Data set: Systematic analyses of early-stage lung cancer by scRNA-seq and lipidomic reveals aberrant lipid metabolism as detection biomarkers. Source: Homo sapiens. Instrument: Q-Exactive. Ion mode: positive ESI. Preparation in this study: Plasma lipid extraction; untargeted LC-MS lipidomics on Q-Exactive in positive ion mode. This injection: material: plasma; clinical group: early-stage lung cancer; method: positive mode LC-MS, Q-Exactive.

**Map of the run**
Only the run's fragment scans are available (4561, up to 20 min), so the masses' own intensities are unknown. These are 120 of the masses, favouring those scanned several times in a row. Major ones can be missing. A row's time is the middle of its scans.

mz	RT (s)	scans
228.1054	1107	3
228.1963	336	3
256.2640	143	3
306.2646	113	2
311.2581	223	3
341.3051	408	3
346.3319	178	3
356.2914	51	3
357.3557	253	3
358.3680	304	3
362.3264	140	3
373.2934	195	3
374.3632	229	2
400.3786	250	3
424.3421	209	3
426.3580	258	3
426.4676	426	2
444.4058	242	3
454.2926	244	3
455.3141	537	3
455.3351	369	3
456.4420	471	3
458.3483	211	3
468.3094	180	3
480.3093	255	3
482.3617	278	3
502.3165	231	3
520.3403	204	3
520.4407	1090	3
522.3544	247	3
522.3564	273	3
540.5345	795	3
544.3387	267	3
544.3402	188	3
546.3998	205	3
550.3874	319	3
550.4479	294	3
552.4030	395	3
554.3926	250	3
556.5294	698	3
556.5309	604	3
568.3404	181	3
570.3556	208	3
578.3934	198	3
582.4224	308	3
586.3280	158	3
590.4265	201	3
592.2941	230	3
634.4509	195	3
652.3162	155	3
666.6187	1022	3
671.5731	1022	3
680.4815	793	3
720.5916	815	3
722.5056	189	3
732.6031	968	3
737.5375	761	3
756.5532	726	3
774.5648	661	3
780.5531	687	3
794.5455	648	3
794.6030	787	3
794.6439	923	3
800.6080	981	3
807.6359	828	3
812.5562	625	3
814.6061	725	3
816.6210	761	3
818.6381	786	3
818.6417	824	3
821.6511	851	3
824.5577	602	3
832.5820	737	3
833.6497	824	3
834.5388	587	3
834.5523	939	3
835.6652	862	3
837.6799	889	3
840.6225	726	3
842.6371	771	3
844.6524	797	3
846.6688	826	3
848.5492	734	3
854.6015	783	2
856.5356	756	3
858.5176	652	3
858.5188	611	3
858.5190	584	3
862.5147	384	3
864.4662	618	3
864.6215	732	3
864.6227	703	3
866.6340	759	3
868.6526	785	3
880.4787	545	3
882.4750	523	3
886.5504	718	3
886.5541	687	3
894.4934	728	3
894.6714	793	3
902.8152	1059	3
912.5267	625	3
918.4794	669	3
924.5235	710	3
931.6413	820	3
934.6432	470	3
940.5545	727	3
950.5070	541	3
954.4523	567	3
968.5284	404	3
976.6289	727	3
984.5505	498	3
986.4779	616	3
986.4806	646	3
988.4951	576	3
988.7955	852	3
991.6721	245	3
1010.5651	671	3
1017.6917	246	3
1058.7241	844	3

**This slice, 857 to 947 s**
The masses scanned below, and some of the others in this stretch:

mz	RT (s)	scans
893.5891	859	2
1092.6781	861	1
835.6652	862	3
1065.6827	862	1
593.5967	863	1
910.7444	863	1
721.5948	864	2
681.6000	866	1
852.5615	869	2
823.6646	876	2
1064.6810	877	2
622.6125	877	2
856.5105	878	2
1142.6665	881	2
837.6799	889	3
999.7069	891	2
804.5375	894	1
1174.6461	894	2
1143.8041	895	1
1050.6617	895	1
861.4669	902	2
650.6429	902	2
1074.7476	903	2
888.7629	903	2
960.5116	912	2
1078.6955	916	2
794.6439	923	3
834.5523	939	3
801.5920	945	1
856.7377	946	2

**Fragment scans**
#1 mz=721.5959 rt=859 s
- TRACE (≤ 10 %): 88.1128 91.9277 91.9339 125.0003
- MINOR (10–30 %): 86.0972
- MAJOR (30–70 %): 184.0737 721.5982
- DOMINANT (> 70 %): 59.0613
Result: Low-mass fragments fit 88.1128 C5H14N+, 86.0972 C5H12N+, 59.0613 C2H7N2+.

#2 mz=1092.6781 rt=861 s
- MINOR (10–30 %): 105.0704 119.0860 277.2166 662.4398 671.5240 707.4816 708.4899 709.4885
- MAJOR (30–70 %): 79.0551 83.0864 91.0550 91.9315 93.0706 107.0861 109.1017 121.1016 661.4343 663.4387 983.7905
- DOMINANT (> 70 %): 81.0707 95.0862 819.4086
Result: Low-mass fragments fit 119.0860 C9H11+, 109.1017 C8H13+, 107.0861 C8H11+, 105.0704 C8H9+, 95.0862 C7H11+, 93.0706 C7H9+, 91.0550 C7H7+, 83.0864 C6H11+, 81.0707 C6H9+, 79.0551 C6H7+.

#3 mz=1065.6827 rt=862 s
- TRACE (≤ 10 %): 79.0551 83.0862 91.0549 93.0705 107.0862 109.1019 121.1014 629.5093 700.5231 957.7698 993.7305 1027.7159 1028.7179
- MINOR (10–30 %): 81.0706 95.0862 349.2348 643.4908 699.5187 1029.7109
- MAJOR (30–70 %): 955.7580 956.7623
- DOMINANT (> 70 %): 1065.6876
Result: Neutral losses: HCl to 1029.7109. Low-mass fragments fit 109.1019 C8H13+, 107.0862 C8H11+, 95.0862 C7H11+, 93.0705 C7H9+, 91.0549 C7H7+, 83.0862 C6H11+, 81.0706 C6H9+, 79.0551 C6H7+.

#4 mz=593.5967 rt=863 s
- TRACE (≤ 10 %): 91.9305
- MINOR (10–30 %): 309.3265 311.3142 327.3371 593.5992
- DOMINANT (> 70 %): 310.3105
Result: [M+H]+ of C38H76N2O2; probably CCCCCCCCCCCCCCCCCC(=O)NCCNC(=O)CCCCCCCCCCCCCCCCC or a near isomer. Estimated probability 0.75. Class: Fatty Acyls.
Peaks: 309.3265: C20H41N2+ | 310.3105: C20H40NO+ | 327.3371: C20H43N2O+ | 593.5992: precursor

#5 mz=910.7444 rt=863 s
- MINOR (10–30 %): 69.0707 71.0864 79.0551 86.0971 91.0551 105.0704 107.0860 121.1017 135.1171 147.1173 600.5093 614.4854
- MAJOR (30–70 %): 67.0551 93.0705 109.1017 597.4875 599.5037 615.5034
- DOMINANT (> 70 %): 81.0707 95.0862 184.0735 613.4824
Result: Low-mass fragments fit 121.1017 C9H13+, 109.1017 C8H13+, 107.0860 C8H11+, 105.0704 C8H9+, 95.0862 C7H11+, 93.0705 C7H9+, 91.0551 C7H7+, 86.0971 C5H12N+, 81.0707 C6H9+, 79.0551 C6H7+, 71.0864 C5H11+, 69.0707 C5H9+, 67.0551 C5H7+.

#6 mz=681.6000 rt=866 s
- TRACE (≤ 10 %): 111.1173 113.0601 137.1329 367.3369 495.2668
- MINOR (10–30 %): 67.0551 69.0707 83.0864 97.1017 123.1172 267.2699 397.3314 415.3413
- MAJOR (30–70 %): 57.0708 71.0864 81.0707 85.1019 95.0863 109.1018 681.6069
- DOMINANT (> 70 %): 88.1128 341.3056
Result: Ion formula probably C42H81O6+. This scan alone may not settle the call. Estimated probability 0.71.
Peaks: 57.0708: C4H9+ | 67.0551: C5H7+ | 69.0707: C5H9+ | 71.0864: C5H11+ | 81.0707: C6H9+ | 83.0864: C6H11+ | 85.1019: C6H13+ | 95.0863: C7H11+ | 97.1017: C7H13+ | 109.1018: C8H13+ | 111.1173: C8H15+ | 113.0601: C6H9O2+ | 123.1172: C9H15+ | 137.1329: C10H17+ | 267.2699: C18H35O+ | 341.3056: C21H41O3+ | 367.3369: C27H43+ | 397.3314: C24H45O4+ | 415.3413: C24H47O5+ | 681.6069: precursor

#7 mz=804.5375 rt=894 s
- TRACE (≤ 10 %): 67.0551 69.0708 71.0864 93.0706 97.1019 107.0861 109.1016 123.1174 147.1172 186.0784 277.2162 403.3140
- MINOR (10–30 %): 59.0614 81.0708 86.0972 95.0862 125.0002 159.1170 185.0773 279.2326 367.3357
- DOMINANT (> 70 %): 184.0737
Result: Ion formula probably C42H79NO11P+. This scan alone may not settle the call. Estimated probability 0.70.
Ranked candidates for C42H78NO11P [M+H]+: 0.09 CCCCC=CCCCCCCCC(=O)OC(COC(=O)CCCCCCC1C(O)CC(O)C1C=CC(O)CCCCC)COP(=O)([O-])OCC[N+](C)(C)C | 0.07 CCCCC=CCCCCCCCC(=O)OCC(COP(=O)([O-])OCC[N+](C)(C)C)OC(=O)CCCCCCC1C(O)CC(O)C1C=CC(O)CCCCC | 0.84 something else
Peaks: 67.0551: C5H7+ | 69.0708: C5H9+ | 71.0864: C5H11+ | 81.0708: C6H9+ | 86.0972: C5H12N+ | 93.0706: C7H9+ | 95.0862: C7H11+ | 97.1019: C7H13+ | 107.0861: C8H11+ | 109.1016: C8H13+ | 123.1174: C9H15+ | 125.0002: C2H6O4P+ | 147.1172: C11H15+ | 159.1170: C12H15+ | 184.0737: C5H15NO4P+ | 277.2162: C18H29O2+ | 279.2326: C18H31O2+ | 367.3357: C27H43+

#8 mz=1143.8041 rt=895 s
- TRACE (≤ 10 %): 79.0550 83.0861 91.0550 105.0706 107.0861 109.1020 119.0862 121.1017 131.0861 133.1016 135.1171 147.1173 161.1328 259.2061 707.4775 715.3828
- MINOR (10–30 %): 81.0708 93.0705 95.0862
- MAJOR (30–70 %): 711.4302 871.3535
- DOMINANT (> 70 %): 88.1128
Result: Low-mass fragments fit 121.1017 C9H13+, 119.0862 C9H11+, 109.1020 C8H13+, 107.0861 C8H11+, 105.0706 C8H9+, 95.0862 C7H11+, 93.0705 C7H9+, 91.0550 C7H7+, 88.1128 C5H14N+, 83.0861 C6H11+, 81.0708 C6H9+, 79.0550 C6H7+.

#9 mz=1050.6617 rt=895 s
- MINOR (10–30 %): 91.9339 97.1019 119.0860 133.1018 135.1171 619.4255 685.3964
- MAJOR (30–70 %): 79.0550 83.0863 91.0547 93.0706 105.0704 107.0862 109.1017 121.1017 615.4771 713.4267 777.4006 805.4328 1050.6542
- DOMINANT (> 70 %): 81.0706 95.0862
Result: Low-mass fragments fit 133.1018 C10H13+, 121.1017 C9H13+, 119.0860 C9H11+, 109.1017 C8H13+, 107.0862 C8H11+, 105.0704 C8H9+, 97.1019 C7H13+, 95.0862 C7H11+, 93.0706 C7H9+, 91.0547 C7H7+, 83.0863 C6H11+, 81.0706 C6H9+, 79.0550 C6H7+.

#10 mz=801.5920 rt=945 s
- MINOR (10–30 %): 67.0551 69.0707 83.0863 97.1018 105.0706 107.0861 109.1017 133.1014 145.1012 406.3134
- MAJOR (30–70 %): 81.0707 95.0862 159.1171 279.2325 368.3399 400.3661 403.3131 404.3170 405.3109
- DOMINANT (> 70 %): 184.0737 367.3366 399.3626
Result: Low-mass fragments fit 109.1017 C8H13+, 107.0861 C8H11+, 105.0706 C8H9+, 97.1018 C7H13+, 95.0862 C7H11+, 83.0863 C6H11+, 81.0707 C6H9+, 69.0707 C5H9+, 67.0551 C5H7+.

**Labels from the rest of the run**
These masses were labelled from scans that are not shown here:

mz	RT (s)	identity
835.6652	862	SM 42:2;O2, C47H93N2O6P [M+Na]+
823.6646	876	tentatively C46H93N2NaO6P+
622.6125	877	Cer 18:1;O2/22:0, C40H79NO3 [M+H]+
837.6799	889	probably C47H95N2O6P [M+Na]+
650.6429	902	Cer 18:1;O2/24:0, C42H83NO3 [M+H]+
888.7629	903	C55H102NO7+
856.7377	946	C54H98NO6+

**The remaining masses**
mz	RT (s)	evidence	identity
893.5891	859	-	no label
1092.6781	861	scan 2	no label
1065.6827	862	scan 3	no label
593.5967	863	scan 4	likely CCCCCCCCCCCCCCCCCC(=O)NCCNC(=O)CCCCCCCCCCCCCCCCC or an isomer, C38H76N2O2 [M+H]+, usually a lab contaminant
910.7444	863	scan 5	no label
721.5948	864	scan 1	no label
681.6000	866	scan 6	tentatively C42H81O6+
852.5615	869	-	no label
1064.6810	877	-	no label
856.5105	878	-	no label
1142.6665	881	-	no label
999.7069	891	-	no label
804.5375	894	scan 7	tentatively C42H79NO11P+
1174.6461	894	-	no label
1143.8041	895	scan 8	no label
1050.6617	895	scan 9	no label
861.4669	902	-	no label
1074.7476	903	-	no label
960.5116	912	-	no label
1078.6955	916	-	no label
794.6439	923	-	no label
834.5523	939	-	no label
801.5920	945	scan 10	no label